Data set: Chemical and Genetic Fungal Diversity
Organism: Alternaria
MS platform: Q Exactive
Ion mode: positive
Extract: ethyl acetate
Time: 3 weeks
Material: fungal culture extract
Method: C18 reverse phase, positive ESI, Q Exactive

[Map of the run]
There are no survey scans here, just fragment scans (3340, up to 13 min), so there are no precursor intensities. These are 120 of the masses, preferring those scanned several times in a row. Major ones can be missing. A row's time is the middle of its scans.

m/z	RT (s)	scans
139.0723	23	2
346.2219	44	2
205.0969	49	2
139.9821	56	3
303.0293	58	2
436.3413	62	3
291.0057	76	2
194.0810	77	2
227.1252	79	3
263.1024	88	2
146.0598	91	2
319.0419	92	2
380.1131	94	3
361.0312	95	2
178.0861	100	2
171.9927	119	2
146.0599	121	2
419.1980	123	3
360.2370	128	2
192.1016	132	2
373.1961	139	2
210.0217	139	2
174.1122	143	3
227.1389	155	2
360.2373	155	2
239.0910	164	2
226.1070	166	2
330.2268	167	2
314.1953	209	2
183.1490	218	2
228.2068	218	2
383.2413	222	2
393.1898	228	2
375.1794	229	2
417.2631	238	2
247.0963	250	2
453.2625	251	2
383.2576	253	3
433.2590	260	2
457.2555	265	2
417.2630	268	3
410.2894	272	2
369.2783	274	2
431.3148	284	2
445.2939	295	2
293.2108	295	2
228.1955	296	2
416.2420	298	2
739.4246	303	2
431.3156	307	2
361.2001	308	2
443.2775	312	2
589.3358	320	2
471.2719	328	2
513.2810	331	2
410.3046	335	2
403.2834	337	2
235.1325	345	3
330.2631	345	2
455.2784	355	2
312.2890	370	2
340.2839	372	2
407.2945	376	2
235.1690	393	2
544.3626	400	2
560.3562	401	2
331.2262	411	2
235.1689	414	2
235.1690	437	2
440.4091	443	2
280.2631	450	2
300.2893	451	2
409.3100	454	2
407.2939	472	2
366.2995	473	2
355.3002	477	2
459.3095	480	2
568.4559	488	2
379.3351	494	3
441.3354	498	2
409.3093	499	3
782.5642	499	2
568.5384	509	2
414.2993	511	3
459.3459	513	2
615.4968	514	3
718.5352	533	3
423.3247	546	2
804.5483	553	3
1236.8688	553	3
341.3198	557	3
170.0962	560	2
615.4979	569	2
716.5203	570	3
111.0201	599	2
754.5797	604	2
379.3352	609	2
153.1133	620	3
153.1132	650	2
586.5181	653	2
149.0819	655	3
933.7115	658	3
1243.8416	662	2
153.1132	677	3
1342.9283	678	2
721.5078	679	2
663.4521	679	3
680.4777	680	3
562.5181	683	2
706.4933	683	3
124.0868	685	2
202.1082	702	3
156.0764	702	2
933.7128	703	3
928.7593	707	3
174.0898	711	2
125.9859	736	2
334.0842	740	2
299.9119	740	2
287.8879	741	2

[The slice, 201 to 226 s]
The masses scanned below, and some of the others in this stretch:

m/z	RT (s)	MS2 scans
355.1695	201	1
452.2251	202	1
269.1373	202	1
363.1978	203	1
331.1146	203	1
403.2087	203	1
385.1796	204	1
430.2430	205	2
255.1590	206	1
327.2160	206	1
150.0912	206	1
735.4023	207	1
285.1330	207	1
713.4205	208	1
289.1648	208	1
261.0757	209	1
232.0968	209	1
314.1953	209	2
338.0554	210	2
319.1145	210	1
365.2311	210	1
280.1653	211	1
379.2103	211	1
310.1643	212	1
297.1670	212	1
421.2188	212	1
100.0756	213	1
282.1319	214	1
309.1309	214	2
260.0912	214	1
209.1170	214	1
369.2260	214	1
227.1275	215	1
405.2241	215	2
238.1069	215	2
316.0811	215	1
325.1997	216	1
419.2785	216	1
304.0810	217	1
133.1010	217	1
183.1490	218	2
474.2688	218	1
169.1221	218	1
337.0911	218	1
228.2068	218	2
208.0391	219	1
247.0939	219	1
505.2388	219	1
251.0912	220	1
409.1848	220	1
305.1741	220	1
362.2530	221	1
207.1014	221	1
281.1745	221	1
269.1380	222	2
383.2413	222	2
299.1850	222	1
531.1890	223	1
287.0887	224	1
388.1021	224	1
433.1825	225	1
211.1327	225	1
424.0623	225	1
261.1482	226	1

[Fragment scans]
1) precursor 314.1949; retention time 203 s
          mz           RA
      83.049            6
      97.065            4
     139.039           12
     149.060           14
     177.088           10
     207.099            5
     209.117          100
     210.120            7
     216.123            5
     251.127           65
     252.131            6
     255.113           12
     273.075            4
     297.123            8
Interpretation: Likely formula C16H24O5 ([M+NH4]+, ion C16H28NO5+). Confidence 0.82.
Fragment ions:
  83.049 = C5H7O+
  97.065 = C6H9O+
  139.039 = C7H7O3+
  149.060 = C9H9O2+
  209.117 = C12H17O3+
  216.123 = C10H18NO4+
  251.127 = C14H19O4+

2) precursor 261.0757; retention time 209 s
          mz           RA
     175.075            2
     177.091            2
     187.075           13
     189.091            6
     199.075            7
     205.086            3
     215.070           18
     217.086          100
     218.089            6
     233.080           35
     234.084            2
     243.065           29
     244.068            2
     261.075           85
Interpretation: Likely formula C14H12O5 ([M+H]+, ion C14H13O5+). Confidence 0.90.
Structure candidates, most likely first:
  1-deoxyrubralactone, COc1cc(O)c2c(=O)oc3c(c2c1)C(C)CC3=O as [M+H]+ (0.19)
  Alternarienonic acid, COc1cc(O)c(C(=O)O)c(C2=C(C)CC(O)C2=O)c1 as [M+H-H2O]+ (0.07)
  not listed (0.74)
Fragment ions:
  187.075 = C12H11O2+
  189.091 = C12H13O2+
  199.075 = C13H11O2+
  215.070 = C13H11O3+
  217.086 = C13H13O3+
  233.080 = C13H13O4+
  243.065 = C14H11O4+
  261.075 = C14H13O5+ (precursor)

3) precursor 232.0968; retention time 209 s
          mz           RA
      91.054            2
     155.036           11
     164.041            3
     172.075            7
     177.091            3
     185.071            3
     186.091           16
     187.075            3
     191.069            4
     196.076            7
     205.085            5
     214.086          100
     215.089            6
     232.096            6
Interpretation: Likely formula C13H13NO3 ([M+H]+, ion C13H14NO3+). Confidence 0.81.
Fragment ions:
  172.075 = C11H10NO+
  186.091 = C12H12NO+
  196.076 = C13H10NO+
  205.085 = C12H13O3+
  214.086 = C13H12NO2+
  232.096 = C13H14NO3+ (precursor)

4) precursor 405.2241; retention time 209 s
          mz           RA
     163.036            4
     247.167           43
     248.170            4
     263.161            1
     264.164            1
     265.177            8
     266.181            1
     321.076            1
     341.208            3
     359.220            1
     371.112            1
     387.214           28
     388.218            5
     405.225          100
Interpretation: Likely formula C21H34O6 ([M+Na]+, ion C21H34NaO6+). Confidence 0.94. Likely class: Prenol lipids.
Fragment ions:
  163.036 = C7H8NaO3+
  247.167 = C14H24NaO2+
  265.177 = C14H26NaO3+
  341.208 = C20H30NaO3+
  387.214 = C21H32NaO5+
  405.225 = C21H34NaO6+ (precursor)

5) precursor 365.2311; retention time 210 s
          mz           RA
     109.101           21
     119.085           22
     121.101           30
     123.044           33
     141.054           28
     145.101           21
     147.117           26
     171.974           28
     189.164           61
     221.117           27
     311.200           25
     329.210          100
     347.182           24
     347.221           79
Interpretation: The ion is C21H33O5+. Confidence 1.00.
Fragment ions:
  109.101 = C8H13+
  119.085 = C9H11+
  123.044 = C7H7O2+
  141.054 = C7H9O3+
  145.101 = C11H13+
  147.117 = C11H15+
  189.164 = C14H21+
  221.117 = C13H17O3+
  311.200 = C21H27O2+
  329.210 = C21H29O3+
  347.221 = C21H31O4+

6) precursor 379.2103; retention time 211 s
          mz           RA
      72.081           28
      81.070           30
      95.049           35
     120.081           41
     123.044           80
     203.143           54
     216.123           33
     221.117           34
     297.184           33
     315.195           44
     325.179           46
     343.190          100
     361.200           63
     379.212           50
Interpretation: Precursor loses H2O to 361.200, 2 H2O to 343.190, 3 H2O to 325.179, CH2O2 + H2O to 315.195. Small ions: 123.044 C7H7O2+, 120.081 C8H10N+, 95.049 C6H7O+, 81.070 C6H9+, 72.081 C4H10N+. Often a marker: 120.081 (phenylalanine immonium); isomers are possible. Ranked ion formulas (unconfirmed): C16H32ClN4O4+, score 0.09. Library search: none.

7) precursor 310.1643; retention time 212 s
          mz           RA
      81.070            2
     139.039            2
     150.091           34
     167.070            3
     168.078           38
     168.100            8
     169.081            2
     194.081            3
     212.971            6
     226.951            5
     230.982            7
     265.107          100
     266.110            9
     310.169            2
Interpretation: The ion is C16H24NO5+. Confidence 0.95.
Fragment ions:
  150.091 = C9H12NO+
  168.078 = C9H12O3+•
  265.107 = C14H17O5+

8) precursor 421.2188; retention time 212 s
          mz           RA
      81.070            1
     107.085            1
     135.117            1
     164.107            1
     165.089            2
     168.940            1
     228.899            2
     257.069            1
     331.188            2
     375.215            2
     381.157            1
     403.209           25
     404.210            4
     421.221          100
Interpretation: Tentative composition C21H34NaO7+. Confidence 0.81.
Fragment ions:
  81.070 = C6H9+
  165.089 = C8H14NaO2+
  331.188 = C18H28NaO4+
  403.209 = C21H32NaO6+
  421.221 = C21H34NaO7+ (precursor)

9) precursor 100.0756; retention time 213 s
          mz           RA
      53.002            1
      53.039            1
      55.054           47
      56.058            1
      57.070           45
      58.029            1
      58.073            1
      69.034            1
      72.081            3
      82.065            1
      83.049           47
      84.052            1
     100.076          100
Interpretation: The ion is C5H10NO+. Confidence 1.00.
Fragment ions:
  55.054 = C4H7+
  57.070 = C4H9+
  72.081 = C4H10N+
  83.049 = C5H7O+
  100.076 = C5H10NO+ (precursor)

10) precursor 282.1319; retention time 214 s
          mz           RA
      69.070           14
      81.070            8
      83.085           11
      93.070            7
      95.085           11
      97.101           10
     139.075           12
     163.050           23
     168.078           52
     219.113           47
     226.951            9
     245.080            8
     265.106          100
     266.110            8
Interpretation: Tentative composition C14H20NO5+. A better scan would help confirm this. Confidence 0.63.
Structure candidates for C14H16O5 [M+NH4]+, most likely first:
  COc1cc(C(C)C2OC(=O)C=C2C)oc(=O)c1C (0.26)
  not listed (0.74)
Fragment ions:
  69.070 = C5H9+
  81.070 = C6H9+
  83.085 = C6H11+
  93.070 = C7H9+
  95.085 = C7H11+
  97.101 = C7H13+
  139.075 = C8H11O2+
  168.078 = C9H12O3+•
  265.106 = C14H17O5+

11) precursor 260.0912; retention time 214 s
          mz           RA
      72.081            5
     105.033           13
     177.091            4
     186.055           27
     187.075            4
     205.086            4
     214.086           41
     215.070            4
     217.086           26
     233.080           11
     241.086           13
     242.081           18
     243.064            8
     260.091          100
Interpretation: Likely formula C14H13NO4 ([M+H]+, ion C14H14NO4+). Confidence 0.81.
Fragment ions:
  105.033 = C7H5O+
  177.091 = C11H13O2+
  186.055 = C11H8NO2+
  187.075 = C12H11O2+
  205.086 = C12H13O3+
  214.086 = C13H12NO2+
  215.070 = C13H11O3+
  217.086 = C13H13O3+
  233.080 = C13H13O4+
  242.081 = C14H12NO3+
  243.064 = C14H11O4+
  260.091 = C14H14NO4+ (precursor)

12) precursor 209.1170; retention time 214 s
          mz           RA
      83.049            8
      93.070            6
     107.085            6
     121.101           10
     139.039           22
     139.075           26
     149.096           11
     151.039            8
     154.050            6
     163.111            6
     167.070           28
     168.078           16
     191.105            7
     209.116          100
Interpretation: The ion is C12H17O3+. Confidence 1.00.
Fragment ions:
  83.049 = C5H7O+
  93.070 = C7H9+
  107.085 = C8H11+
  139.039 = C7H7O3+
  139.075 = C8H11O2+
  149.096 = C10H13O+
  151.039 = C8H7O3+
  163.111 = C11H15O+
  167.070 = C9H11O3+
  168.078 = C9H12O3+•
  209.116 = C12H17O3+ (precursor)

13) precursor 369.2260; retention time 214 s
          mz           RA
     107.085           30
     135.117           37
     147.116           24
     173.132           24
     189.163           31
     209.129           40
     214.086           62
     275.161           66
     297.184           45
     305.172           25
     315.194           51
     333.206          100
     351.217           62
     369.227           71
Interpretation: Likely formula C20H32O6 ([M+H]+, ion C20H33O6+). Confidence 0.86.
Fragment ions:
  107.085 = C8H11+
  135.117 = C10H15+
  147.116 = C11H15+
  173.132 = C13H17+
  189.163 = C14H21+
  297.184 = C20H25O2+
  315.194 = C20H27O3+
  333.206 = C20H29O4+
  351.217 = C20H31O5+
  369.227 = C20H33O6+ (precursor)

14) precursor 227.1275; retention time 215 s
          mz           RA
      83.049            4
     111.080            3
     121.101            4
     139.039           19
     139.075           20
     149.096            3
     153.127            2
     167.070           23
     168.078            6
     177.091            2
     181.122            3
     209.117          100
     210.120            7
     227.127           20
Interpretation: Likely formula C12H18O4 ([M+H]+, ion C12H19O4+). Confidence 1.00. Likely class: Pyrans.
Structure candidates for C12H18O4 [M+H]+, most likely first:
  Scopupyrone, COc1cc(C(C)CC(C)O)oc(=O)c1C (0.31)
  not listed (0.69)
Fragment ions:
  83.049 = C5H7O+
  139.039 = C7H7O3+
  139.075 = C8H11O2+
  167.070 = C9H11O3+
  209.117 = C12H17O3+
  227.127 = C12H19O4+ (precursor)

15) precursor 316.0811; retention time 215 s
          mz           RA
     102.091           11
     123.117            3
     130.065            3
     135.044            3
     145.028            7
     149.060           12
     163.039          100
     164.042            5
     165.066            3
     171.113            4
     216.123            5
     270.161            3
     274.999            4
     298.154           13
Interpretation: The ion is C16H14NO6+. Confidence 0.99.
Fragment ions:
  145.028 = C9H5O2+
  149.060 = C9H9O2+
  163.039 = C9H7O3+

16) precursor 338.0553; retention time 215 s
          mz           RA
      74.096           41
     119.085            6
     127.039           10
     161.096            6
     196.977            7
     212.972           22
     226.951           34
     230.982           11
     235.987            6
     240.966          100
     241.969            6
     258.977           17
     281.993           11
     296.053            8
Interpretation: Reads as inorganic or metal-containing ion. A better scan would help confirm this. Confidence 0.78.

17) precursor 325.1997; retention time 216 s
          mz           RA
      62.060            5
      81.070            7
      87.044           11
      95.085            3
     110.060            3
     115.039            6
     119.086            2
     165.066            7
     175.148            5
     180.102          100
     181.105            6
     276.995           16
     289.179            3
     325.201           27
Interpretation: Tentative composition C18H29O5+. This ion alone may not settle the call. Much of the strong signal is not assigned to this ion.

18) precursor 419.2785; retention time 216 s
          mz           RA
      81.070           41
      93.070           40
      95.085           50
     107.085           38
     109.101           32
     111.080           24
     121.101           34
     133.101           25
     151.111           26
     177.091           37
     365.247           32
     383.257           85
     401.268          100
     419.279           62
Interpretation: Likely formula C25H38O5 ([M+H]+, ion C25H39O5+). Confidence 0.87.
Fragment ions:
  81.070 = C6H9+
  93.070 = C7H9+
  95.085 = C7H11+
  107.085 = C8H11+
  109.101 = C8H13+
  111.080 = C7H11O+
  133.101 = C10H13+
  151.111 = C10H15O+
  177.091 = C11H13O2+
  365.247 = C25H33O2+
  383.257 = C25H35O3+
  401.268 = C25H37O4+
  419.279 = C25H39O5+ (precursor)

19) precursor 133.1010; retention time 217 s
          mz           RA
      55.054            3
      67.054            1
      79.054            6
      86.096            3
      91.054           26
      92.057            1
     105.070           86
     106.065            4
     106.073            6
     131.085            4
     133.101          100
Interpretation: The ion is C10H13+. Confidence 1.00.
Fragment ions:
  79.054 = C6H7+
  91.054 = C7H7+
  105.070 = C8H9+
  133.101 = C10H13+ (precursor)

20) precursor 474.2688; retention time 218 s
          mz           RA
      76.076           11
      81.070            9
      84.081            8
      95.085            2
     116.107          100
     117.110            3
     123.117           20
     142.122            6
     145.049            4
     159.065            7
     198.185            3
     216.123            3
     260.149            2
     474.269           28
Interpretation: Tentative composition C23H40NO9+. Confidence 0.51.
Fragment ions:
  76.076 = C3H10NO+
  81.070 = C6H9+
  84.081 = C5H10N+
  116.107 = C6H14NO+
  123.117 = C9H15+
  142.122 = C8H16NO+
  159.065 = C7H11O4+
  474.269 = C23H40NO9+ (precursor)

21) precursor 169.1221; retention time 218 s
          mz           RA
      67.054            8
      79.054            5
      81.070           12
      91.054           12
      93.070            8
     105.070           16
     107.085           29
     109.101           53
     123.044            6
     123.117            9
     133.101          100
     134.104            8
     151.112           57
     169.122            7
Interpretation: The ion is C10H17O2+. Confidence 1.00. Likely class: Lactones.
Fragment ions:
  67.054 = C5H7+
  79.054 = C6H7+
  81.070 = C6H9+
  91.054 = C7H7+
  93.070 = C7H9+
  105.070 = C8H9+
  107.085 = C8H11+
  109.101 = C8H13+
  123.117 = C9H15+
  133.101 = C10H13+
  151.112 = C10H15O+
  169.122 = C10H17O2+ (precursor)

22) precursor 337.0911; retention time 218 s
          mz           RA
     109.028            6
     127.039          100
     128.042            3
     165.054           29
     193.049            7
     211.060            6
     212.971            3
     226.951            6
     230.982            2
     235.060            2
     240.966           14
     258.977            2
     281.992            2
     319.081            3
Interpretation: Tentative composition C16H17O8+. Confidence 0.81.
Fragment ions:
  109.028 = C6H5O2+
  127.039 = C6H7O3+
  165.054 = C9H9O3+
  193.049 = C10H9O4+
  211.060 = C10H11O5+

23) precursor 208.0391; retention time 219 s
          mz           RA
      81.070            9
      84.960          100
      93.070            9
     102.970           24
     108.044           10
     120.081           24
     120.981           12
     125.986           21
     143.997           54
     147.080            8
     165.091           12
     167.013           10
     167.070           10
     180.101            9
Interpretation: Formula: undetermined. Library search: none.

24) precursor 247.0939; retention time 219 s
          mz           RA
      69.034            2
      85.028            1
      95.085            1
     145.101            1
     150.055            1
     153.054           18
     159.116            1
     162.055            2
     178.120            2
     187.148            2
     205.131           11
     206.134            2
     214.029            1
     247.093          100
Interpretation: Likely formula C12H16O4 ([M+Na]+, ion C12H16NaO4+). A better scan would help confirm this. Confidence 0.70.
Fragment ions:
  69.034 = C4H5O+
  85.028 = C4H5O2+
  95.085 = C7H11+
  145.101 = C11H13+
  153.054 = C8H9O3+
  247.093 = C12H16NaO4+ (precursor)

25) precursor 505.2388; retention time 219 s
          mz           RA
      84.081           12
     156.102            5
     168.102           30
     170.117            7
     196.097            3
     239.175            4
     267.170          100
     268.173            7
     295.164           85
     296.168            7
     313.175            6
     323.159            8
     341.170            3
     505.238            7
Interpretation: Ranked ion formulas (unconfirmed): C22H37N2O11+, score 0.77; C23H41N2O6S2+, score 0.10. The first would be C22H36N2O11 as [M+H]+. If C22H37N2O11+: assigned ions: 323.159 C16H23N2O5+, 313.175 C15H25N2O5+, 295.164 C15H23N2O4+, 267.170 C14H23N2O3+, 170.117 C9H16NO2+, 168.102 C9H14NO2+, 156.102 C8H14NO2+, 84.081 C5H10N+. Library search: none.

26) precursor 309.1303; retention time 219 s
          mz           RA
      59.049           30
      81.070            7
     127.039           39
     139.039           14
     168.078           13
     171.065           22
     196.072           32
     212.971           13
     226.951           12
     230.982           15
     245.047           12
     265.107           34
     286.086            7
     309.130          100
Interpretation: Tentative composition C14H22NaO6+. This ion alone may not settle the call. Confidence 0.57.
Fragment ions:
  59.049 = C3H7O+
  81.070 = C6H9+
  127.039 = C6H7O3+
  139.039 = C7H7O3+
  168.078 = C9H12O3+•
  171.065 = C8H11O4+
  309.130 = C14H22NaO6+ (precursor)

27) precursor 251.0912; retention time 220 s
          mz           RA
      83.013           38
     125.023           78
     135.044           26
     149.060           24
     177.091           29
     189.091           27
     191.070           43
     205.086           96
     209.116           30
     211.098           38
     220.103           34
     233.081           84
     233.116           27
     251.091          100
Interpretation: Likely formula C13H14O5 ([M+H]+, ion C13H15O5+). Confidence 0.84.
Structure candidates for C13H14O5 [M+H]+, most likely first:
  Citrinin, CC1=C2C(=COC(C)C2C)C(=O)C(C(=O)O)=C1O (0.20)
  CC(=CC(=O)O)C=C(C)c1cc(O)c(C)c(=O)o1 (in silico) (0.07)
  not listed (0.73)
Fragment ions:
  83.013 = C4H3O2+
  125.023 = C6H5O3+
  135.044 = C8H7O2+
  149.060 = C9H9O2+
  177.091 = C11H13O2+
  189.091 = C12H13O2+
  191.070 = C11H11O3+
  205.086 = C12H13O3+
  233.081 = C13H13O4+
  251.091 = C13H15O5+ (precursor)

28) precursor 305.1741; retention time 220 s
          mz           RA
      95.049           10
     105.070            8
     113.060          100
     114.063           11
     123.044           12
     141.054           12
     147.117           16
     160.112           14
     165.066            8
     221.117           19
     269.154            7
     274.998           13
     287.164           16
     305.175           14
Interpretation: The ion is C18H25O4+. Confidence 1.00.
Fragment ions:
  95.049 = C6H7O+
  105.070 = C8H9+
  113.060 = C6H9O2+
  123.044 = C7H7O2+
  141.054 = C7H9O3+
  147.117 = C11H15+
  221.117 = C13H17O3+
  269.154 = C18H21O2+
  287.164 = C18H23O3+
  305.175 = C18H25O4+ (precursor)

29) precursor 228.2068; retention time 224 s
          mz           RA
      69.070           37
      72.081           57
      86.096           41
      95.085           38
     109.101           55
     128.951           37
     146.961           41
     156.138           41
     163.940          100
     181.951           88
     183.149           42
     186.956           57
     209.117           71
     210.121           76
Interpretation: The ion is C12H26N3O+. A better scan would help confirm this.

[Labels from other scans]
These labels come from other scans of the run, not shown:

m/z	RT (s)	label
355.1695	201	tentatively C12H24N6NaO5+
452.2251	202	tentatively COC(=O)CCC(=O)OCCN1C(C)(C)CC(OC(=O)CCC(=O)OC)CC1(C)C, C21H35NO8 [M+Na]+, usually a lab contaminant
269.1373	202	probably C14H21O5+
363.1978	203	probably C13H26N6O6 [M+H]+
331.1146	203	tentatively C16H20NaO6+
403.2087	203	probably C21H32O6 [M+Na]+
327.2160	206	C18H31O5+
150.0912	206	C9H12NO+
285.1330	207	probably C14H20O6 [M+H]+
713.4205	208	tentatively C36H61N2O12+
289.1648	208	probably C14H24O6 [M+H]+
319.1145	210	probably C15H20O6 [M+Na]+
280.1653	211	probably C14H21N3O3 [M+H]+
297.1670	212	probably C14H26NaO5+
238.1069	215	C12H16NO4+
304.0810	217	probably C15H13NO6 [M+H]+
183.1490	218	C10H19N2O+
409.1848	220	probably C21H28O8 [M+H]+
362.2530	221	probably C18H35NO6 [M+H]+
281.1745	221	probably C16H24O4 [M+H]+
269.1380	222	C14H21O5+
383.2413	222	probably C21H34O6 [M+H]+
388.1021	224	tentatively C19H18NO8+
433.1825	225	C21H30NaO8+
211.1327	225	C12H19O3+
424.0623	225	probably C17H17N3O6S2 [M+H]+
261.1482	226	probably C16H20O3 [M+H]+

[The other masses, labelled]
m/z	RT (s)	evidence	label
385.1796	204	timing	probably [M+Na]+ of the molecule that gives 363.1978 (C13H26N6O6)
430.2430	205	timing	probably [M+H]+ of the molecule that gives 452.2251 (C21H35NO8), usually a lab contaminant
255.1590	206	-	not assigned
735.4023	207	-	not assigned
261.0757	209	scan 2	probably C14H12O5 [M+H]+
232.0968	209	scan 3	probably C13H13NO3 [M+H]+
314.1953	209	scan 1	probably C16H24O5 [M+NH4]+
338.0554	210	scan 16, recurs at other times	probably an inorganic or metal-containing ion (perhaps background, or a peak's tail)
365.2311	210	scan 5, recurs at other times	C21H33O5+ (perhaps background, or a peak's tail)
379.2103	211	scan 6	not assigned
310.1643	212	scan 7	C16H24NO5+
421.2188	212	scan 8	tentatively C21H34NaO7+
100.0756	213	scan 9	C5H10NO+
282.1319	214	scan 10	tentatively C14H20NO5+
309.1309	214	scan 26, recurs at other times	tentatively C14H22NaO6+ (perhaps background, or a peak's tail)
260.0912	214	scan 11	probably C14H13NO4 [M+H]+
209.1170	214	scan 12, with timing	probably [M+H-H2O]+ of the molecule that gives 227.1275 (C12H18O4)
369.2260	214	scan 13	probably C20H32O6 [M+H]+
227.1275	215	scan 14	probably C12H18O4 [M+H]+
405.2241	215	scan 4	probably C21H34O6 [M+Na]+
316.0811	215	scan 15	C16H14NO6+
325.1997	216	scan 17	tentatively C18H29O5+ (the spectrum may be mixed)
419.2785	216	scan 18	probably C25H38O5 [M+H]+
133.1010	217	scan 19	C10H13+
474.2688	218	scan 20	tentatively C23H40NO9+
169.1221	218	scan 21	C10H17O2+
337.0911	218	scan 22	tentatively C16H17O8+
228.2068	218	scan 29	probably C12H26N3O+
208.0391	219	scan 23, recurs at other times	not assigned (perhaps background, or a peak's tail)
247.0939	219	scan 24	probably C12H16O4 [M+Na]+
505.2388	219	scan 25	not assigned
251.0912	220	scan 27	probably C13H14O5 [M+H]+
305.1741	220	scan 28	C18H25O4+
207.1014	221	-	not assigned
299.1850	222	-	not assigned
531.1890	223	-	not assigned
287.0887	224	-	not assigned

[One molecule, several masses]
- At 202 s, 2 masses probably come from one molecule, tentatively COC(=O)CCC(=O)OCCN1C(C)(C)CC(OC(=O)CCC(=O)OC)CC1(C)C (C21H35NO8), usually a lab contaminant: 452.2251 [M+Na]+ and 430.2430 [M+H]+.
- At 203 s, 2 masses probably come from one molecule, C13H26N6O6: 363.1978 [M+H]+ and 385.1796 [M+Na]+.
- At 215 s, 2 masses probably come from one molecule, C12H18O4: 227.1275 [M+H]+ and 209.1170 [M+H-H2O]+.